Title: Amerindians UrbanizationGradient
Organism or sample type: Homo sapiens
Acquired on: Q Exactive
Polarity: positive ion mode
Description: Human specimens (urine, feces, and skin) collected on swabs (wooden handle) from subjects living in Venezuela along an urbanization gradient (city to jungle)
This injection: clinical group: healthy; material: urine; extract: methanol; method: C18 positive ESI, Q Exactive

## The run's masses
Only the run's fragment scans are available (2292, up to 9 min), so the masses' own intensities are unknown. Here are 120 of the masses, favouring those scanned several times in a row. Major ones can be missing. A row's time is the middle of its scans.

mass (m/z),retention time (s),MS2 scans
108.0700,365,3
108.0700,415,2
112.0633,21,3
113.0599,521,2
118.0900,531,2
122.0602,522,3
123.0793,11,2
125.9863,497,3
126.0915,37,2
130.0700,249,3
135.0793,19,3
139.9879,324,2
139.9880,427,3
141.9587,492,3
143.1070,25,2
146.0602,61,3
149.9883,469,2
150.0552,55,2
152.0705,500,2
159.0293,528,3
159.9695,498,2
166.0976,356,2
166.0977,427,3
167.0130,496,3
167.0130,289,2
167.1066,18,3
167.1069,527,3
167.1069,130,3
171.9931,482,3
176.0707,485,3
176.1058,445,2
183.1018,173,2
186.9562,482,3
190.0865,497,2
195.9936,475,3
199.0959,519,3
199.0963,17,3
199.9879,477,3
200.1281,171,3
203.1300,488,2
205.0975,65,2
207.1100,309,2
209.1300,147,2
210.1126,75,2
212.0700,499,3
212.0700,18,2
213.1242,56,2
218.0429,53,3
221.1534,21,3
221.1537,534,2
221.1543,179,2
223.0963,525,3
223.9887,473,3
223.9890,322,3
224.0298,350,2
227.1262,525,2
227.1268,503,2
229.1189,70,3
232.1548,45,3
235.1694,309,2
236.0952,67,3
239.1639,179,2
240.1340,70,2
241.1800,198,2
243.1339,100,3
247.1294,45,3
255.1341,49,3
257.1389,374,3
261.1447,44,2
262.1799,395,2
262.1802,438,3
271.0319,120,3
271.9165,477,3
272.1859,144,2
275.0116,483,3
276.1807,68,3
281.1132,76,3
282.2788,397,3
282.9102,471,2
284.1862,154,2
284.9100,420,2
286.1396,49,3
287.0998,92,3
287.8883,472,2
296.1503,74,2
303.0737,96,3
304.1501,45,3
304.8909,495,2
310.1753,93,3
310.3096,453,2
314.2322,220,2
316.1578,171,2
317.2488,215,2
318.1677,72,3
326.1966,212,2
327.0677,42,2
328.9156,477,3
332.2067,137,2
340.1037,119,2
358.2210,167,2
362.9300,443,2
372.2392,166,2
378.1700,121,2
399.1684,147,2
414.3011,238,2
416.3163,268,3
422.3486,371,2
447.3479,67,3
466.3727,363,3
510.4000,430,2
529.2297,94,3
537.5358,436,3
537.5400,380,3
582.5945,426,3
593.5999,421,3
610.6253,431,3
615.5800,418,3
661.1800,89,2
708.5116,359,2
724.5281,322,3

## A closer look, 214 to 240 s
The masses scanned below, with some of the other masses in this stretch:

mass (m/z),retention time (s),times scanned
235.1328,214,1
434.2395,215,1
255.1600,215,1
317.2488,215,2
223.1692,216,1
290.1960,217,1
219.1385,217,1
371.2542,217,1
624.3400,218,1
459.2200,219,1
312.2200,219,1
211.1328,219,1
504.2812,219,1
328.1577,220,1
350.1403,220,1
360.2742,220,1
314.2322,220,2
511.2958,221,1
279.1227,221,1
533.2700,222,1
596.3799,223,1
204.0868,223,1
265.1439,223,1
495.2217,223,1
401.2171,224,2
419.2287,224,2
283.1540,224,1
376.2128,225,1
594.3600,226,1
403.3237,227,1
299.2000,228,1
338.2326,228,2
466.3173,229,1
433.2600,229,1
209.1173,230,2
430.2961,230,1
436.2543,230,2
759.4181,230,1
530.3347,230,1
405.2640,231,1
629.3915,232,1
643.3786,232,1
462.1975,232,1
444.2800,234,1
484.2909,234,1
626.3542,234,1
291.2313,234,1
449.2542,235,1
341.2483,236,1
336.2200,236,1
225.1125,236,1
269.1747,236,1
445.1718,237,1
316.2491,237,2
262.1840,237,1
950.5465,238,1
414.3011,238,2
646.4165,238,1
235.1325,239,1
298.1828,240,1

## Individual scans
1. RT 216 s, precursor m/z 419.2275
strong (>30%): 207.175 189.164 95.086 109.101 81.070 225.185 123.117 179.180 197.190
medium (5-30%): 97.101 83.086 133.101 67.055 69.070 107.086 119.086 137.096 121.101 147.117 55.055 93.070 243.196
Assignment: C20H35O9+; most likely C20H34O9 as [M+H]+. No structure assigned.
Fragment ions: 55.055 C4H7+; 67.055 C5H7+; 69.070 C5H9+; 81.070 C6H9+; 83.086 C6H11+; 93.070 C7H9+; 95.086 C7H11+; 97.101 C7H13+; 107.086 C8H11+; 109.101 C8H13+; 119.086 C9H11+; 121.101 C9H13+; 123.117 C9H15+; 133.101 C10H13+; 137.096 C9H13O+; 147.117 C11H15+; 179.180 C13H23+; 189.164 C14H21+; 197.190 C13H25O+; 207.175 C14H23O+; 225.185 C14H25O2+ loss of C6H10O7; 243.196 C14H27O3+ loss of C6H8O6

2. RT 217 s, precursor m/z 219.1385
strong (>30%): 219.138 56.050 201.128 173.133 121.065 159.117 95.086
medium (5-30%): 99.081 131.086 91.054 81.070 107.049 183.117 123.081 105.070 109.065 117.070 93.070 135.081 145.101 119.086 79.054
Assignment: Ion formula C14H19O2+; adduct and structure open.
Fragment ions: 79.054 C6H7+ loss of C8H12O2; 81.070 C6H9+ loss of C8H10O2; 91.054 C7H7+ loss of C7H12O2; 93.070 C7H9+ loss of C7H10O2; 95.086 C7H11+ loss of C7H8O2; 99.081 C6H11O+ loss of C8H8O; 105.070 C8H9+ loss of C6H10O2; 107.049 C7H7O+ loss of C7H12O; 109.065 C7H9O+ loss of C7H10O; 117.070 C9H9+ loss of C5H10O2; 119.086 C9H11+ loss of C5H8O2; 121.065 C8H9O+ loss of C6H10O; 123.081 C8H11O+ loss of C6H8O; 131.086 C10H11+ loss of C4H8O2; 135.081 C9H11O+ loss of C5H8O; 145.101 C11H13+ loss of C3H6O2; 159.117 C12H15+ loss of C2H4O2; 173.133 C13H17+ loss of CH2O2; 183.117 C14H15+ loss of 2 H2O; 201.128 C14H17O+ loss of H2O; 219.138 C14H19O2+ (precursor)

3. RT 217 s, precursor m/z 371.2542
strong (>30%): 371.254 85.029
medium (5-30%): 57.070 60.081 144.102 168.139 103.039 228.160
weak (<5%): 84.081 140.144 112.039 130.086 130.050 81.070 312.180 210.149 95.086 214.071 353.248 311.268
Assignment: C19H35N2O5+; most likely C19H34N2O5 as [M+H]+. No structure assigned.
Possible structures for C19H34N2O5 [M+H]+ (probability): CCCCCCCC1=NOC(CC(=O)OC(CC(=O)[O-])C[N+](C)(C)C)C1 (in silico), p=10%; CCCCCCCC(N)=CC(=O)CC(=O)OC(CC(=O)[O-])C[N+](C)(C)C (in silico), p=3%; other, p=87%
Fragment ions: 57.070 C4H9+; 60.081 C3H10N+; 84.081 C5H10N+; 85.029 C4H5O2+; 103.039 C4H7O3+; 112.039 C5H6NO2+; 140.144 C9H18N+; 144.102 C7H14NO2+; 168.139 C10H18NO+; 228.160 C12H22NO3+ loss of C7H13NO2; 371.254 C19H35N2O5+ (precursor)

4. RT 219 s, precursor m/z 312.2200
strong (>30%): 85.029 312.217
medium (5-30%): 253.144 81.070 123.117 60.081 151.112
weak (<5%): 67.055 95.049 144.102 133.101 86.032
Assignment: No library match. No confident formula. By mass alone: 123.117 C9H15+, 85.029 C4H5O2+, 81.070 C6H9+, 60.081 C3H10N+. Possible markers: 85.029 (the acylcarnitine marker).

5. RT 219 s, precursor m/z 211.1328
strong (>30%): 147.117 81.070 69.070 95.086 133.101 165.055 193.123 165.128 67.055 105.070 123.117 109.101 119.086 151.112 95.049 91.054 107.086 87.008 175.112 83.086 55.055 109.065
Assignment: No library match. No confident formula. Precursor loses H2O to 193.123, CH2O2 to 165.128, C2H4O2 to 151.112, CH2O2 + H2O to 147.117. By mass alone: 165.128 C11H17O+, 151.112 C10H15O+, 147.117 C11H15+, 133.101 C10H13+, 123.117 C9H15+, 119.086 C9H11+, 109.101 C8H13+, 109.065 C7H9O+, 107.086 C8H11+, 105.070 C8H9+, 95.086 C7H11+, 95.049 C6H7O+, 91.054 C7H7+, 87.008 C3H3O3+, 83.086 C6H11+, 81.070 C6H9+, 69.070 C5H9+, 67.055 C5H7+, 55.055 C4H7+. Possible markers: 91.054 (benzyl or tropylium).

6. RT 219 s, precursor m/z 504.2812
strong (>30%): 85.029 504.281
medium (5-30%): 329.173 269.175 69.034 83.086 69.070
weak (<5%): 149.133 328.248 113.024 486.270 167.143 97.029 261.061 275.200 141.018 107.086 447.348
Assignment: Best ion formula, uncertain: C24H42NO10+. This scan alone may not settle the call.
Fragment ions: 69.034 C4H5O+; 69.070 C5H9+; 83.086 C6H11+; 85.029 C4H5O2+; 113.024 C5H5O3+; 149.133 C11H17+; 269.175 C15H25O4+; 328.248 C18H34NO4+ loss of C6H8O6; 504.281 C24H42NO10+ (precursor)

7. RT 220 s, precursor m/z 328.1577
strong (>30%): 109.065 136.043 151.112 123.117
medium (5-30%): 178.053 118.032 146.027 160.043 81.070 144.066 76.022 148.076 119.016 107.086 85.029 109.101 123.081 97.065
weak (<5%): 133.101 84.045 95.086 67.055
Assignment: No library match. Formula candidates: C16H26NO4S+, score 0.85. If right, neutral C16H25NO4S, [M+H]+. Under C16H26NO4S+: fragment formulas: 178.053 C6H12NO3S+, 160.043 C6H10NO2S+, 151.112 C10H15O+, 148.076 C9H10NO+, 146.027 C5H8NO2S+, 144.066 C6H10NO3+, 136.043 C4H10NO2S+, 133.101 C10H13+, 123.117 C9H15+, 123.081 C8H11O+, 119.016 C4H7O2S+, 118.032 C4H8NOS+, 109.101 C8H13+, 109.065 C7H9O+, 107.086 C8H11+, 97.065 C6H9O+, 85.029 C4H5O2+, 84.045 C4H6NO+, 81.070 C6H9+, 76.022 C2H6NS+.

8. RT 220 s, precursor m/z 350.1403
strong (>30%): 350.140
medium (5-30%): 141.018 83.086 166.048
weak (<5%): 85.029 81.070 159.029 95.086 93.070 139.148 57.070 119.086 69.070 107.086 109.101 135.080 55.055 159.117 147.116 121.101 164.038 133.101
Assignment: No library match. Formula candidates: C16H25NNaO4S+, score 0.11. By mass alone: 159.117 C12H15+, 147.116 C11H15+, 139.148 C10H19+, 133.101 C10H13+, 121.101 C9H13+, 119.086 C9H11+, 109.101 C8H13+, 107.086 C8H11+, 95.086 C7H11+, 93.070 C7H9+, 85.029 C4H5O2+, 83.086 C6H11+, 81.070 C6H9+, 69.070 C5H9+, 57.070 C4H9+, 55.055 C4H7+.

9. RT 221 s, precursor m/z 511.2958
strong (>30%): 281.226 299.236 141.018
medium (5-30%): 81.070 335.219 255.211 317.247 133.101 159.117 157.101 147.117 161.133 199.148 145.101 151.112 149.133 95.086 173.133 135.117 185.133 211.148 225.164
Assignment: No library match. Formula candidates: C25H43N4O5S+, score 0.11. By mass alone: 173.133 C13H17+, 161.133 C12H17+, 159.117 C12H15+, 157.101 C12H13+, 151.112 C10H15O+, 149.133 C11H17+, 147.117 C11H15+, 145.101 C11H13+, 135.117 C10H15+, 133.101 C10H13+, 95.086 C7H11+, 81.070 C6H9+.

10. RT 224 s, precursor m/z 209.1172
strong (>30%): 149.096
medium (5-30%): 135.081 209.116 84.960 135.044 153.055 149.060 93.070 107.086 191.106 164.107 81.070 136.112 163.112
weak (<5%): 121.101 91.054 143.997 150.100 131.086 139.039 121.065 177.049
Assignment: C12H17O3+; most likely C12H16O3 as [M+H]+. No structure assigned.
Fragment ions: 81.070 C6H9+ loss of C6H8O3; 91.054 C7H7+ loss of C5H10O3; 93.070 C7H9+ loss of C5H8O3; 107.086 C8H11+ loss of C4H6O3; 121.065 C8H9O+ loss of C4H8O2; 121.101 C9H13+ loss of C3H4O3; 131.086 C10H11+ loss of C2H6O3; 135.044 C8H7O2+ loss of C4H10O; 135.081 C9H11O+ loss of C3H6O2; 139.039 C7H7O3+ loss of C5H10; 149.060 C9H9O2+ loss of C3H8O; 149.096 C10H13O+ loss of C2H4O2; 153.055 C8H9O3+ loss of C4H8; 163.112 C11H15O+ loss of CH2O2; 191.106 C12H15O2+ loss of H2O; 209.116 C12H17O3+ (precursor)

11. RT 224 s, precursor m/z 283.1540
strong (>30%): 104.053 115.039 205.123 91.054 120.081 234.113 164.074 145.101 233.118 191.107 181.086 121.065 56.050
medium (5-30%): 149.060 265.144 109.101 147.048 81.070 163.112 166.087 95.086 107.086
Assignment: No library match. No confident formula. Precursor loses H2O to 265.144. By mass alone: 163.112 C11H15O+, 145.101 C11H13+, 121.065 C8H9O+, 120.081 C8H10N+, 115.039 C5H7O3+, 109.101 C8H13+, 107.086 C8H11+, 95.086 C7H11+, 91.054 C7H7+, 81.070 C6H9+, 56.050 C3H6N+. Possible markers: 120.081 (phenylalanine immonium), 91.054 (benzyl or tropylium).

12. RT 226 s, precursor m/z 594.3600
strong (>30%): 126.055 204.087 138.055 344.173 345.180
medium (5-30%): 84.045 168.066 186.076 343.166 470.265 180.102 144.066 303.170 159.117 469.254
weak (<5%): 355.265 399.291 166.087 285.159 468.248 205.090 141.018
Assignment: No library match. No confident formula. By mass alone: 168.066 C8H10NO3+, 159.117 C12H15+, 144.066 C6H10NO3+, 138.055 C7H8NO2+, 126.055 C6H8NO2+, 84.045 C4H6NO+. Possible markers: 84.045 (glutamate or glutamine fragment).

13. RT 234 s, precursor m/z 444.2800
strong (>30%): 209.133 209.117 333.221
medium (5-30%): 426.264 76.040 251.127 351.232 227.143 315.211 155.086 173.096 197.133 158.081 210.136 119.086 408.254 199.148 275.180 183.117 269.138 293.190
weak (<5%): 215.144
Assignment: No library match. No confident formula. By mass alone: 158.081 C7H12NO3+, 155.086 C12H11+, 119.086 C9H11+, 76.040 C2H6NO2+.

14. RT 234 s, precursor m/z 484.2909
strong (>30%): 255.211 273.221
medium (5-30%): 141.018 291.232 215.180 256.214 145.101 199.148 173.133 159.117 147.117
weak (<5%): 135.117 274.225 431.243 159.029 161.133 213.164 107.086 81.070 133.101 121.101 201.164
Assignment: [M+NH4]+ of C25H38O8; probably Androsterone glucuronide, CC12CCC3C(CCC4CC(OC5OC(C(=O)O)C(O)C(O)C5O)CCC43C)C1CCC2=O or a near isomer. Likely class: Steroids and steroid derivatives.
Fragment ions: 135.117 C10H15+; 141.018 C6H5O4+; 145.101 C11H13+; 147.117 C11H15+; 159.117 C12H15+; 173.133 C13H17+; 199.148 C15H19+; 215.180 C16H23+; 255.211 C19H27+; 273.221 C19H29O+; 291.232 C19H31O2+ loss of C6H11NO6; 431.243 C25H35O6+ loss of 2 H2O + NH3

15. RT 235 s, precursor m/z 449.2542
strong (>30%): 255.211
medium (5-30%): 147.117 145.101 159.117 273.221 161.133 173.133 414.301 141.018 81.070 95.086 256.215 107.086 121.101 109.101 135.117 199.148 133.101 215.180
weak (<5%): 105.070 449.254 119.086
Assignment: [M+H-H2O]+ of C25H38O8; a weak lead is Androsterone glucuronide, CC12CCC3C(CCC4CC(OC5OC(C(=O)O)C(O)C(O)C5O)CCC43C)C1CCC2=O or something close to it.
Fragment ions: 81.070 C6H9+; 95.086 C7H11+; 105.070 C8H9+; 107.086 C8H11+; 109.101 C8H13+; 119.086 C9H11+; 121.101 C9H13+; 133.101 C10H13+; 135.117 C10H15+; 141.018 C6H5O4+; 145.101 C11H13+; 147.117 C11H15+; 159.117 C12H15+; 161.133 C12H17+; 173.133 C13H17+; 199.148 C15H19+; 215.180 C16H23+; 255.211 C19H27+ loss of C6H10O7; 273.221 C19H29O+ loss of C6H8O6; 449.254 C25H37O7+ (precursor)

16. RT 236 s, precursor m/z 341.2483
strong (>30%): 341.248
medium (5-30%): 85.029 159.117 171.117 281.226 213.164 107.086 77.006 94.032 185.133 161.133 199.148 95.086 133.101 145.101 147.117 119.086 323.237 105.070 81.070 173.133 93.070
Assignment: C23H33O2+; most likely C23H36O4 as [M+H-2H2O]+. No structure assigned. Likely class: Steroids and steroid derivatives.
Possible structures for C23H36O4 [M+H-2H2O]+ (probability): CC(CC(=O)O)C1CCC2C3C=CC4CC(O)CCC4(C)C3CC(O)C12C, p=8%; CC(CC(=O)O)C1C=CC2C3C(O)CC4CC(O)CCC4(C)C3CCC12C (in silico), p=3%; other, p=89%
Fragment ions: 81.070 C6H9+; 85.029 C4H5O2+; 93.070 C7H9+; 95.086 C7H11+; 105.070 C8H9+; 107.086 C8H11+; 119.086 C9H11+; 133.101 C10H13+; 145.101 C11H13+ loss of C12H20O2; 147.117 C11H15+ loss of C12H18O2; 159.117 C12H15+ loss of C11H18O2; 161.133 C12H17+ loss of C11H16O2; 171.117 C13H15+ loss of C10H18O2; 173.133 C13H17+ loss of C10H16O2; 185.133 C14H17+ loss of C9H16O2; 199.148 C15H19+ loss of C8H14O2; 213.164 C16H21+ loss of C7H12O2; 281.226 C21H29+ loss of C2H4O2; 323.237 C23H31O+ loss of H2O; 341.248 C23H33O2+ (precursor)

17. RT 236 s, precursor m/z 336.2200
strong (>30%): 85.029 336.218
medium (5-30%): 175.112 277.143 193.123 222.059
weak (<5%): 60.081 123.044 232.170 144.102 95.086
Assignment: Best ion formula, uncertain: C16H34NO4S+. Another ion of the same compound would help confirm this.
Fragment ions: 60.081 C3H10N+; 85.029 C4H5O2+; 175.112 C12H15O+; 336.218 C16H34NO4S+ (precursor)

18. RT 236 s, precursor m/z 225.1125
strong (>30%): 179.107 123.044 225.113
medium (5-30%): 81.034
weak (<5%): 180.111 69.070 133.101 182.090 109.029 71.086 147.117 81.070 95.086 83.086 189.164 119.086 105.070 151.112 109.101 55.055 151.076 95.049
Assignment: C12H17O4+; most likely C12H16O4 as [M+H]+. No structure assigned.
Fragment ions: 69.070 C5H9+ loss of C7H8O4; 71.086 C5H11+ loss of C7H6O4; 81.034 C5H5O+ loss of C7H12O3; 109.029 C6H5O2+ loss of C6H12O2; 123.044 C7H7O2+ loss of C5H10O2; 133.101 C10H13+ loss of C2H4O4; 179.107 C11H15O2+ loss of CH2O2; 225.113 C12H17O4+ (precursor)

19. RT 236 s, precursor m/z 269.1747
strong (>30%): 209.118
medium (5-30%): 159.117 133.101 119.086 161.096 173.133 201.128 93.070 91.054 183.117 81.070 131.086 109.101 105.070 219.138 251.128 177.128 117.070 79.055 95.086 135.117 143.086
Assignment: C15H25O4+; most likely C15H24O4 as [M+H]+. No structure assigned.
Fragment ions: 79.055 C6H7+ loss of C9H18O4; 81.070 C6H9+ loss of C9H16O4; 91.054 C7H7+ loss of C8H18O4; 93.070 C7H9+ loss of C8H16O4; 95.086 C7H11+ loss of C8H14O4; 105.070 C8H9+ loss of C7H16O4; 109.101 C8H13+ loss of C7H12O4; 117.070 C9H9+; 119.086 C9H11+ loss of C6H14O4; 131.086 C10H11+; 133.101 C10H13+ loss of C5H12O4; 135.117 C10H15+ loss of C5H10O4; 143.086 C11H11+; 159.117 C12H15+; 173.133 C13H17+; 177.128 C12H17O+ loss of C3H8O3; 183.117 C14H15+; 201.128 C14H17O+; 209.118 C12H17O3+ loss of C3H8O; 219.138 C14H19O2+

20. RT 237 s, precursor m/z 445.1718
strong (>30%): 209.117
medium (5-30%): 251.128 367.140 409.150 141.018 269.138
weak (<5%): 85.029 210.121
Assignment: C20H29O11+; most likely C20H28O11 as [M+H]+. No structure assigned.
Possible structures for C20H28O11 [M+H]+ (probability): CCCCCc1oc(CCC(=O)OC2OC(C(=O)O)C(O)C(O)C2O)c(C(=O)O)c1C (in silico), p=11%; other, p=89%
Fragment ions: 85.029 C4H5O2+; 141.018 C6H5O4+; 209.117 C12H17O3+; 251.128 C14H19O4+ loss of C6H10O7; 269.138 C14H21O5+ loss of C6H8O6; 367.140 C18H23O8+ loss of C2H6O3; 409.150 C20H25O9+ loss of 2 H2O

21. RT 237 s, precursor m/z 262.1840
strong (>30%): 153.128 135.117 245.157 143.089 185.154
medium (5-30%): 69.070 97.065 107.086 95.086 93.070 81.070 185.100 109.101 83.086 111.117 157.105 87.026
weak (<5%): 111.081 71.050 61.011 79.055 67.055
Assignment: C13H28NO2S+ fits the precursor's mass; [M+H]+ of C13H27NO2S. Structure not assigned.
Fragment ions: 61.011 C2H5S+; 69.070 C5H9+ loss of C8H19NO2S; 71.050 C4H7O+ loss of C9H21NOS; 79.055 C6H7+; 81.070 C6H9+; 83.086 C6H11+ loss of C7H17NO2S; 87.026 C4H7S+ loss of C9H21NO2; 93.070 C7H9+; 95.086 C7H11+; 97.065 C6H9O+; 107.086 C8H11+; 109.101 C8H13+; 111.081 C7H11O+; 111.117 C8H15+ loss of C5H13NO2S; 135.117 C10H15+; 143.089 C8H15S+ loss of C5H13NO2; 153.128 C10H17O+; 157.105 C9H17S+ loss of C4H11NO2; 185.100 C10H17OS+; 185.154 C11H21O2+ loss of C2H7NS; 245.157 C13H25O2S+ loss of NH3

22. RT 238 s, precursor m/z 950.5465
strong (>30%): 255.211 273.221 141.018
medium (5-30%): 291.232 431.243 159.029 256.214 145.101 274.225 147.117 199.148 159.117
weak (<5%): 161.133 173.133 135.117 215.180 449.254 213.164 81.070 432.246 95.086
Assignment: Comes out with scan 14, and together they fit one molecule, C25H38O8, as [M+NH4]+ there and [2M+NH4]+ here. [2M+NH4]+ of C25H38O8; a weak lead is Androsterone glucuronide, CC12CCC3C(CCC4CC(OC5OC(C(=O)O)C(O)C(O)C5O)CCC43C)C1CCC2=O or something close to it. Another ion of the same compound would help confirm this.
Fragment ions: 141.018 C6H5O4+; 145.101 C11H13+; 147.117 C11H15+; 159.029 C6H7O5+; 159.117 C12H15+; 161.133 C12H17+; 173.133 C13H17+; 199.148 C15H19+; 255.211 C19H27+; 273.221 C19H29O+; 291.232 C19H31O2+; 431.243 C25H35O6+

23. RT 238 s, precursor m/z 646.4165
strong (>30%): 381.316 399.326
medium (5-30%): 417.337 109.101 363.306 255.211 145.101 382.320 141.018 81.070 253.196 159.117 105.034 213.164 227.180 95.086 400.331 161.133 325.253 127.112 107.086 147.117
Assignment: C33H60NO11+; most likely C33H56O11 as [M+NH4]+. No structure assigned.

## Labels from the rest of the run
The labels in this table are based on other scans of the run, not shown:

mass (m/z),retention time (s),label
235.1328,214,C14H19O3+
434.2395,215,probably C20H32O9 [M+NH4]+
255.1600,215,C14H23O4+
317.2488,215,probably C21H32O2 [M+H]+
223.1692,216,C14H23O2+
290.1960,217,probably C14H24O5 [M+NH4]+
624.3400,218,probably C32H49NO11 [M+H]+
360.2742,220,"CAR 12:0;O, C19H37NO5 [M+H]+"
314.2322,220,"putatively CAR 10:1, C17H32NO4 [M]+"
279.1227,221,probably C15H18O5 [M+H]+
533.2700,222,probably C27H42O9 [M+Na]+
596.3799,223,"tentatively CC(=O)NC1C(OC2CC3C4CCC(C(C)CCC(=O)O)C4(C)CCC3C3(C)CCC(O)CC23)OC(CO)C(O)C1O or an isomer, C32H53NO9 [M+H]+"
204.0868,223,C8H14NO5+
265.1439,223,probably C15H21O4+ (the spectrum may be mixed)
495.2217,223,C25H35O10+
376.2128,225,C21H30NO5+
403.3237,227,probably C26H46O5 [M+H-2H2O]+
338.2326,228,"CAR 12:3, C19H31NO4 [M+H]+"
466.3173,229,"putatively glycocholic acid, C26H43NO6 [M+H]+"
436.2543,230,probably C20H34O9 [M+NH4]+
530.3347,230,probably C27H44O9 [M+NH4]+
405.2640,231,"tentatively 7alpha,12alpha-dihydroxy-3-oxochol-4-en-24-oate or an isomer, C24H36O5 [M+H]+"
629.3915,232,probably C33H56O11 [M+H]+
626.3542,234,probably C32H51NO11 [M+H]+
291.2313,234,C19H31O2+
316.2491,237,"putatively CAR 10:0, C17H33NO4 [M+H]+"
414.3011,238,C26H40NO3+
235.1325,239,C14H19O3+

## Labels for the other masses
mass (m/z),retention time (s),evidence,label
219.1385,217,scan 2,C14H19O2+
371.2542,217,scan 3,probably C19H34N2O5 [M+H]+
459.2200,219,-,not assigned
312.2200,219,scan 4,not assigned
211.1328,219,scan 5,not assigned
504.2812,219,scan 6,tentatively C24H42NO10+
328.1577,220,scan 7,not assigned
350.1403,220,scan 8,not assigned
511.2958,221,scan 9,not assigned
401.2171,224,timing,probably [M+H-H2O]+ of the molecule that gives 419.2287 (C20H34O9)
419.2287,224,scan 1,probably C20H34O9 [M+H]+
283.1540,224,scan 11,not assigned
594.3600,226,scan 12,not assigned
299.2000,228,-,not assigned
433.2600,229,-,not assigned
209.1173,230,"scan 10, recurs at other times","probably C12H16O3 [M+H]+ (perhaps background, or a peak's tail)"
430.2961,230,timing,probably [M+H-2H2O]+ of the molecule that gives 466.3173 (putatively glycocholic acid)
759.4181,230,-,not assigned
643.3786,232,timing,probably [M+NH4]+ of the molecule that gives 626.3542 (C32H51NO11)
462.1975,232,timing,probably [M+NH4]+ of the molecule that gives 445.1718 (C20H28O11)
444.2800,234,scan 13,not assigned
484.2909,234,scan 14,"likely Androsterone glucuronide or an isomer, C25H38O8 [M+NH4]+"
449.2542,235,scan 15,"tentatively Androsterone glucuronide or an isomer, C25H38O8 [M+H-H2O]+"
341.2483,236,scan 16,probably C23H36O4 [M+H-2H2O]+
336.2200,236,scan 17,tentatively C16H34NO4S+
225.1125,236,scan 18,probably C12H16O4 [M+H]+
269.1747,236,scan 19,probably C15H24O4 [M+H]+
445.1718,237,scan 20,probably C20H28O11 [M+H]+
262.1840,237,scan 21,probably C13H27NO2S [M+H]+
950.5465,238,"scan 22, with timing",probably [2M+NH4]+ of the molecule that gives 484.2909 (likely Androsterone glucuronide or an isomer)
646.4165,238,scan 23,probably C33H56O11 [M+NH4]+
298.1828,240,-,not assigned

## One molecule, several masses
- At 224 s, 2 masses probably come from one molecule, C20H34O9: 419.2287 [M+H]+ and 401.2171 [M+H-H2O]+.
- At 229 s, 2 masses probably come from one molecule, putatively glycocholic acid (C26H43NO6): 466.3173 [M+H]+ and 430.2961 [M+H-2H2O]+.
- At 234 s, 2 masses probably come from one molecule, likely Androsterone glucuronide or an isomer (C25H38O8): 484.2909 [M+NH4]+ and 950.5465 [2M+NH4]+.
- At 234 s, 2 masses probably come from one molecule, C32H51NO11: 626.3542 [M+H]+ and 643.3786 [M+NH4]+.
- At 237 s, 2 masses probably come from one molecule, C20H28O11: 445.1718 [M+H]+ and 462.1975 [M+NH4]+.